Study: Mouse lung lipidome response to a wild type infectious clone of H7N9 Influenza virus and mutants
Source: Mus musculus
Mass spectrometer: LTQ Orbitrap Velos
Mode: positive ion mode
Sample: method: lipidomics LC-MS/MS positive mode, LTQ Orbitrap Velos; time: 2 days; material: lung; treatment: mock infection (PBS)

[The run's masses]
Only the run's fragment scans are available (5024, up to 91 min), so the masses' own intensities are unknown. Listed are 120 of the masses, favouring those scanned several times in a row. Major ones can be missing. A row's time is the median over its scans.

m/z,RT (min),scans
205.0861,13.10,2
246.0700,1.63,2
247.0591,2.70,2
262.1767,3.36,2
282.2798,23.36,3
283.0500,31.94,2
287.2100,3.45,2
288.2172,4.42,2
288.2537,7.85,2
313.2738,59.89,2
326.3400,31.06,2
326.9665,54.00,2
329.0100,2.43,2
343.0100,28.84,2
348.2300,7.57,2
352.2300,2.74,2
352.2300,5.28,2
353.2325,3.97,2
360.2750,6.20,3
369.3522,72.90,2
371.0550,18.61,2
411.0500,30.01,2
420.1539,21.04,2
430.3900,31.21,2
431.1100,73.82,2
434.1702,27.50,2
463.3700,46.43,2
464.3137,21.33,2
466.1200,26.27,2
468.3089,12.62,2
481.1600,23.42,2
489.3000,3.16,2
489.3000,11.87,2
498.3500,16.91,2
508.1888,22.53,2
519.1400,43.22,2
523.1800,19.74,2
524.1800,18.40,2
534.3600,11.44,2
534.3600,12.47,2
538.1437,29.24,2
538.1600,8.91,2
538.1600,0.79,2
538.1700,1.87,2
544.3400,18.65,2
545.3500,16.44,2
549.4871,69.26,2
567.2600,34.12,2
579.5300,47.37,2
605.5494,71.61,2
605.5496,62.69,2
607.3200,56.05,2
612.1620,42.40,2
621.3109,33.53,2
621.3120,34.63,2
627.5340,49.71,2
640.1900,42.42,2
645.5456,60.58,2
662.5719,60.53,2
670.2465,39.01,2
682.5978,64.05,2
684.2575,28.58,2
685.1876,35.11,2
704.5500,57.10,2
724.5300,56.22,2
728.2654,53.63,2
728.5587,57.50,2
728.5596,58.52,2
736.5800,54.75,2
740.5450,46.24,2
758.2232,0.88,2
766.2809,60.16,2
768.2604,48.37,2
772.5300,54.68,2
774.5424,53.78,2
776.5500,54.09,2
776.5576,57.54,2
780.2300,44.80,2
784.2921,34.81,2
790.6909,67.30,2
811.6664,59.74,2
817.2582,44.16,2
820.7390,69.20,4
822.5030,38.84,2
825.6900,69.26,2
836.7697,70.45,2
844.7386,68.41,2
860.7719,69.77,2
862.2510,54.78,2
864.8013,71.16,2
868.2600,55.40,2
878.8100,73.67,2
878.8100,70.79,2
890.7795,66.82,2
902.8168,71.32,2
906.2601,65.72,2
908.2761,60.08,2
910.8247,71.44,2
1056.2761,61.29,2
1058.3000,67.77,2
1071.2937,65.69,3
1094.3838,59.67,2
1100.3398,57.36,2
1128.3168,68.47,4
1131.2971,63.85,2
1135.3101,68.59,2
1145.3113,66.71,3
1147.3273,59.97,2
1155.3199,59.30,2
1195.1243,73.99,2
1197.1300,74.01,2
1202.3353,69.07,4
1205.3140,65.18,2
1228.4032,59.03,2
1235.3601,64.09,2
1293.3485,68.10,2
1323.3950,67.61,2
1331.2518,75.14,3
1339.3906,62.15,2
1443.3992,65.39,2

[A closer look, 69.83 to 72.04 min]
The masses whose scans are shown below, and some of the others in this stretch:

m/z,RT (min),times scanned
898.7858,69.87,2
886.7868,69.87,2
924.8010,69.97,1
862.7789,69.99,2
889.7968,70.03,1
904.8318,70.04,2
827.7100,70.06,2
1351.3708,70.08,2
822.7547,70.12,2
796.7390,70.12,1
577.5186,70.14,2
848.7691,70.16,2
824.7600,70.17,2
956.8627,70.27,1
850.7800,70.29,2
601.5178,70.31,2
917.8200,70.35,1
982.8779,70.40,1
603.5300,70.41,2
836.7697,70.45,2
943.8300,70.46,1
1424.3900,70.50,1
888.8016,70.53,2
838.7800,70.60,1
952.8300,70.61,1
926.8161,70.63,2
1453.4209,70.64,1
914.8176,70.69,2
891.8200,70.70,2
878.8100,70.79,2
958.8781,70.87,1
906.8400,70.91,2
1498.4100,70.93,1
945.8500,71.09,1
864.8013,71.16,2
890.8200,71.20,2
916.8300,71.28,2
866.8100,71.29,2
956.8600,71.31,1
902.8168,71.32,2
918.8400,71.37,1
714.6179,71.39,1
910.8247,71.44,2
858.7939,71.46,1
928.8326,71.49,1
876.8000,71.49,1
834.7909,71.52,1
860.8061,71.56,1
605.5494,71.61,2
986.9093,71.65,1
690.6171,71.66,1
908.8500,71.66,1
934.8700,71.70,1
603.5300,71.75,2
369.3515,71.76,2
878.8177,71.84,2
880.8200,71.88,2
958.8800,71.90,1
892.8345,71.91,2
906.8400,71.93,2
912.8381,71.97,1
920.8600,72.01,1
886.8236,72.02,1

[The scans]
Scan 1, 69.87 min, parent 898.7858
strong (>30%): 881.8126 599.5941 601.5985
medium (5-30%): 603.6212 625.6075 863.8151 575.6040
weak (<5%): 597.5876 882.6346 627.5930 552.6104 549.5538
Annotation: The ion is C57H104NO6+. A better scan would help confirm this.

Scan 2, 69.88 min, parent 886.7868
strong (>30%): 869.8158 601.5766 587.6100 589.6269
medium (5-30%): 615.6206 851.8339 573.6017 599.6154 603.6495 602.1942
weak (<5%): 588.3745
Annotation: Ion formula probably C56H104NO6+.

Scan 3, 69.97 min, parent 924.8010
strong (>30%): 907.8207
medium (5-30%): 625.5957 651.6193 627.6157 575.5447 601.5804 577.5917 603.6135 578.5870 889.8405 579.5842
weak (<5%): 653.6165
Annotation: The ion is C59H106NO6+. A better scan would help confirm this. Much of the strong signal is not assigned to this ion.

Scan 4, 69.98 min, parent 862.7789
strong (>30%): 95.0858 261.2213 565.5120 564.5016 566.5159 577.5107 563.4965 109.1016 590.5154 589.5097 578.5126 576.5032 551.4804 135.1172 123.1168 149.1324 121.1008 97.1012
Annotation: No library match. No formula scored well. Fragments with one fitting formula: 149.1324 C11H17+, 135.1172 C10H15+, 123.1168 C9H15+, 121.1008 C9H13+, 109.1016 C8H13+, 97.1012 C7H13+, 95.0858 C7H11+.

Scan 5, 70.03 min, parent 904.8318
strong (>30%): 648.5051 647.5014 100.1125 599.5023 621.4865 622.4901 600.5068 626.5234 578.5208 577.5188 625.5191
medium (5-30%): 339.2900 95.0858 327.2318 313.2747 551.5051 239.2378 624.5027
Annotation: Ion formula probably C57H110NO6+. A better scan would help confirm this.

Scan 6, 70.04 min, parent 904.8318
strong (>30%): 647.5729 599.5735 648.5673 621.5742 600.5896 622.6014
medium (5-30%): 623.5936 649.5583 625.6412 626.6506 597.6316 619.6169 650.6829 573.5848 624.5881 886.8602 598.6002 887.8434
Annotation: Ion formula probably C57H110NO6+.

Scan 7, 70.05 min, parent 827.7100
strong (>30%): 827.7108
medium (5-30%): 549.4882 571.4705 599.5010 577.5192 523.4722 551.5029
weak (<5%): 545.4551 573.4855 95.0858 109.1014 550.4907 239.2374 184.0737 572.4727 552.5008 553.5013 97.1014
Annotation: C51H96NaO6+; most likely C51H96O6 as [M+Na]+. No structure assigned. Confidence 0.98. Likely class: Glycerolipids.
Peak formulas, by exact mass:
- 95.0858 = C7H11+
- 97.1014 = C7H13+
- 109.1014 = C8H13+
- 239.2374 = C16H31O+
- 571.4705 = C35H64NaO4+
- 573.4855 = C35H66NaO4+
- 599.5010 = C37H68NaO4+
- 827.7108 = C51H96NaO6+ precursor

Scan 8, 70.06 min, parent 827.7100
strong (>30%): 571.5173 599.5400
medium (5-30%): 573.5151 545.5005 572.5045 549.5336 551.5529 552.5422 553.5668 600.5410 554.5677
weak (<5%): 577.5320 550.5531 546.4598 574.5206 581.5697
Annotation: The ion is C51H96NaO6+. A better scan would help confirm this.

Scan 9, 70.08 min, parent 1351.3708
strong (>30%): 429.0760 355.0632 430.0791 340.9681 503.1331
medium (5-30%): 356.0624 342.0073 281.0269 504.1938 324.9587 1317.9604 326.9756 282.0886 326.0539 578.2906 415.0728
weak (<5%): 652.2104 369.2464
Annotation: Reads as siloxane background ion. A better scan would help confirm this. Confidence 0.93.

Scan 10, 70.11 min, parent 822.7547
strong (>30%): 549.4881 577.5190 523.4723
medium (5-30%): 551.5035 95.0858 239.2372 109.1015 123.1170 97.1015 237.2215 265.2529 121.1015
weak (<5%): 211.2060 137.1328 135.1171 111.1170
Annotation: Comes out with scan 7, and the two masses fit one molecule, C51H96O6, as [M+Na]+ there and [M+NH4]+ here. triacylglycerol; TG 48:1; C51H96O6; [M+NH4]+.
Peak formulas, by exact mass:
- 95.0858 = C7H11+
- 97.1015 = C7H13+
- 109.1015 = C8H13+
- 121.1015 = C9H13+
- 123.1170 = C9H15+
- 135.1171 = C10H15+
- 137.1328 = C10H17+
- 211.2060 = C14H27O+
- 237.2215 = C16H29O+
- 239.2372 = C16H31O+
- 265.2529 = C18H33O+
- 523.4723 = C33H63O4+
- 549.4881 = C35H65O4+
- 551.5035 = C35H67O4+
- 577.5190 = C37H69O4+

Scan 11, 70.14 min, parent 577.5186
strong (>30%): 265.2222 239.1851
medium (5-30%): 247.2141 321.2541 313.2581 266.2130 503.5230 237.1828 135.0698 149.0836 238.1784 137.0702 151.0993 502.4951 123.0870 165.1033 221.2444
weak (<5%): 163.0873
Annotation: The ion is C37H69O4+. A better scan would help confirm this.

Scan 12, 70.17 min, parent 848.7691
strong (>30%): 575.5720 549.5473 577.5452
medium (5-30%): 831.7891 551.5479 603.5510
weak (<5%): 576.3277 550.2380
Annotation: Ion formula probably C53H102NO6+. A better scan would help confirm this.

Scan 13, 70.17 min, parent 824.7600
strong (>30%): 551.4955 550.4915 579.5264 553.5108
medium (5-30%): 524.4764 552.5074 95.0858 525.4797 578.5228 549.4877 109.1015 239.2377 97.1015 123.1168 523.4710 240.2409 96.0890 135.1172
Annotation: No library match. No formula scored well. Fragments with one fitting formula: 135.1172 C10H15+, 123.1168 C9H15+, 109.1015 C8H13+, 97.1015 C7H13+, 95.0858 C7H11+.

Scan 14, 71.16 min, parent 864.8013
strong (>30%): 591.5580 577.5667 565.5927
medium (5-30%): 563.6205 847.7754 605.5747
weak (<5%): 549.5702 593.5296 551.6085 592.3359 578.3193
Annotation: The ion is C54H106NO6+. Confidence 0.92. Likely class: Glycerolipids.
Peak formulas, by exact mass:
- 565.5927 = C38H77O2+
- 847.7754 = C54H103O6+ loss of NH3

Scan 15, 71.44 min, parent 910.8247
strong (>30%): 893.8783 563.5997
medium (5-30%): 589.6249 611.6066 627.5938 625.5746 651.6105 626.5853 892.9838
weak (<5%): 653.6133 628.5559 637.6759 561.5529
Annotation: Ion formula probably C59H108NO5+. A better scan would help confirm this.

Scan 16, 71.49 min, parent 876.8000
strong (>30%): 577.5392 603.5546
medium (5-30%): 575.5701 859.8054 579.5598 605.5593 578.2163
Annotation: The ion is C55H106NO6+. A better scan would help confirm this.

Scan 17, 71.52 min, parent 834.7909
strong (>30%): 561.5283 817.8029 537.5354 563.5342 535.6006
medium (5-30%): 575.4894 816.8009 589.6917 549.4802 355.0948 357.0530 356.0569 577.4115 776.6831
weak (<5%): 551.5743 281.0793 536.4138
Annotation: Ion formula probably C53H104NO5+.

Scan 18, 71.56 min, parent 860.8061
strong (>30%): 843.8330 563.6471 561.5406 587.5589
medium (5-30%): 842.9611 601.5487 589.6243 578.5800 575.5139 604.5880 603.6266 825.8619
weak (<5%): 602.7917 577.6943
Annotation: Ion formula probably C55H106NO5+. A better scan would help confirm this.

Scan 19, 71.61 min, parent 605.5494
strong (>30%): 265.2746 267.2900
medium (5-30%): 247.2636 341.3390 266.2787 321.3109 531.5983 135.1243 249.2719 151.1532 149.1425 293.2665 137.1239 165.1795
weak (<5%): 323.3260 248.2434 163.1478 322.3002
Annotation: The ion is C39H73O4+. A better scan would help confirm this. Much of the strong signal is not assigned to this ion.

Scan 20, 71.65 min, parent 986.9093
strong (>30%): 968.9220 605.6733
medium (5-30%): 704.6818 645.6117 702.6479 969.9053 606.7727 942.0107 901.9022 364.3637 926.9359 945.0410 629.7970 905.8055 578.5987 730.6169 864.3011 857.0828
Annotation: Ion formula probably C63H120NO6+.

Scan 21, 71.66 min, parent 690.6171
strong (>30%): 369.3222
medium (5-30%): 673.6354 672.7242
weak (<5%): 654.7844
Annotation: Ion formula probably C47H80NO2+. A better scan would help confirm this. Much of the strong signal is not assigned to this ion.

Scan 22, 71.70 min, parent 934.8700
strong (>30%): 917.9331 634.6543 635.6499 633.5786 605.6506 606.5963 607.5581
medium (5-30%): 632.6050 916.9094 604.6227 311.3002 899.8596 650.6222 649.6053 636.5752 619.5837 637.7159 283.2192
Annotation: Ion formula probably C59H114NO6+. What was isolated is the M+2 isotope of that ion.

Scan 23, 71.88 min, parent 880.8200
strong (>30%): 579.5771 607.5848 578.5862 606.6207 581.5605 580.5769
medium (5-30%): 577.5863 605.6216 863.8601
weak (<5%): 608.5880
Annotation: Ion formula probably C55H108NO6+. What was isolated is the M+2 isotope of that ion.

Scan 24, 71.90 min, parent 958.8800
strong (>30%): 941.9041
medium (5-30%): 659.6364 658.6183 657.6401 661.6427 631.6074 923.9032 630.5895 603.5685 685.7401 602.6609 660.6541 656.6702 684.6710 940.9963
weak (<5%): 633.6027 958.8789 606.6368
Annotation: Ion formula probably C61H116NO6+. Much of the strong signal is not assigned to this ion.

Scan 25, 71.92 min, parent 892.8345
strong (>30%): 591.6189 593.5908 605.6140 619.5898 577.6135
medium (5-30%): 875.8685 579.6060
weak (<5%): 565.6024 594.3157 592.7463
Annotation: Ion formula probably C56H110NO6+. A better scan would help confirm this.

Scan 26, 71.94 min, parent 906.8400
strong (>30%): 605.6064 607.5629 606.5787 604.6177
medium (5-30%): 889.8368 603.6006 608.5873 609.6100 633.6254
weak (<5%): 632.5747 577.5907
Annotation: Ion formula probably C57H110NO6+. What was isolated is the M+2 isotope of that ion.

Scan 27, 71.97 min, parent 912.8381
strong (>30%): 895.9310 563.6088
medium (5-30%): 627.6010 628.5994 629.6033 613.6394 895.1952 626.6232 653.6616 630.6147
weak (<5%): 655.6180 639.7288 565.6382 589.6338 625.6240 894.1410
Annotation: Ion formula probably C59H110NO5+. A better scan would help confirm this.

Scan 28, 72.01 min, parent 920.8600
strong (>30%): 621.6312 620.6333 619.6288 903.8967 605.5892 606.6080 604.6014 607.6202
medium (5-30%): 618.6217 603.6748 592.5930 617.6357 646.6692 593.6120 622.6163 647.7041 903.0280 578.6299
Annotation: Ion formula probably C58H112NO6+. What was isolated is the M+2 isotope of that ion. Confidence 0.60.

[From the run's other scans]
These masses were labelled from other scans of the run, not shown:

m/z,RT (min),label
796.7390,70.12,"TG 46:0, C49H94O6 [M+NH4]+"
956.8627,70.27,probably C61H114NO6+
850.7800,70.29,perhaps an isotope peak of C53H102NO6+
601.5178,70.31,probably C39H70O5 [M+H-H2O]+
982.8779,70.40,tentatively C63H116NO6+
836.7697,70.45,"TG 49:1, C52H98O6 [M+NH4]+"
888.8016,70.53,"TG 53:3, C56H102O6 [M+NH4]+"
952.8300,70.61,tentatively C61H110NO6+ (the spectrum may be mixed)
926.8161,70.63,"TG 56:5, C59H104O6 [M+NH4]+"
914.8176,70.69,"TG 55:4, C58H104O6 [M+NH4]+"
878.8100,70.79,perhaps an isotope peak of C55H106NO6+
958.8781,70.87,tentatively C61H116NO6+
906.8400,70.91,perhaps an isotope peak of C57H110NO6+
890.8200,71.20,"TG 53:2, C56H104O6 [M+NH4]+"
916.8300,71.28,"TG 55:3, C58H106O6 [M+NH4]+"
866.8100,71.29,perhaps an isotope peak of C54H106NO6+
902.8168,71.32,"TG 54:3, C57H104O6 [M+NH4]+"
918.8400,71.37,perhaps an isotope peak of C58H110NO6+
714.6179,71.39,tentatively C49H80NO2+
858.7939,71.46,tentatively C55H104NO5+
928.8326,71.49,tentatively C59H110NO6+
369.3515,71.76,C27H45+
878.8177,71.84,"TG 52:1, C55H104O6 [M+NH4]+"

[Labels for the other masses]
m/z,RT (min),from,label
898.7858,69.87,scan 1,probably C57H104NO6+
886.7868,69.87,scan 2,tentatively C56H104NO6+
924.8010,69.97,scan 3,probably C59H106NO6+ (the spectrum may be mixed)
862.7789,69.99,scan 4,unlabelled
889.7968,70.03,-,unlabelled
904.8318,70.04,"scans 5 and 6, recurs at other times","tentatively C57H110NO6+ (perhaps background, or a peak's tail)"
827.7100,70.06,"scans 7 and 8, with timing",probably [M+Na]+ of the molecule that gives 822.7547 (TG 48:1)
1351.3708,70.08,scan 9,probably a siloxane background ion
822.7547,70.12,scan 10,"TG 48:1, C51H96O6 [M+NH4]+"
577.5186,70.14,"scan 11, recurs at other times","probably C37H69O4+ (perhaps background, or a peak's tail)"
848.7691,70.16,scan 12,tentatively C53H102NO6+
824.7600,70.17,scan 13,unlabelled
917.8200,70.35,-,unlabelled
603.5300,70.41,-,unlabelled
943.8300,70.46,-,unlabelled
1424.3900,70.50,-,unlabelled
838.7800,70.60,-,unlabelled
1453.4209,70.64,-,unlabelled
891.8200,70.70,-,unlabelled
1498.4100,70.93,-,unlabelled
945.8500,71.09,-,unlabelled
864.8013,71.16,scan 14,C54H106NO6+
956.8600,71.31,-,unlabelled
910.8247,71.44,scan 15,tentatively C59H108NO5+
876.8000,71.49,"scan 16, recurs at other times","probably C55H106NO6+ (perhaps background, or a peak's tail)"
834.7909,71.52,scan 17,tentatively C53H104NO5+
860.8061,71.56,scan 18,tentatively C55H106NO5+
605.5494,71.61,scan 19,probably C39H73O4+ (the spectrum may be mixed)
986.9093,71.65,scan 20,tentatively C63H120NO6+
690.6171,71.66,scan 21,tentatively C47H80NO2+ (the spectrum may be mixed)
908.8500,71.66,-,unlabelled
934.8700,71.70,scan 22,perhaps an isotope peak of C59H114NO6+
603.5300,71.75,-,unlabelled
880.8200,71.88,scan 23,perhaps an isotope peak of C55H108NO6+
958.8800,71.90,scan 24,tentatively C61H116NO6+ (the spectrum may be mixed)
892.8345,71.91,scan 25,tentatively C56H110NO6+
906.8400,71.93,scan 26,perhaps an isotope peak of C57H110NO6+
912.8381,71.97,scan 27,tentatively C59H110NO5+
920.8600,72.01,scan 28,perhaps an isotope peak of C58H112NO6+
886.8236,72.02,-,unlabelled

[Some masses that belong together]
- At 70.12 min, 2 masses probably come from one molecule, TG 48:1 (C51H96O6): 822.7547 [M+NH4]+ and 827.7100 [M+Na]+.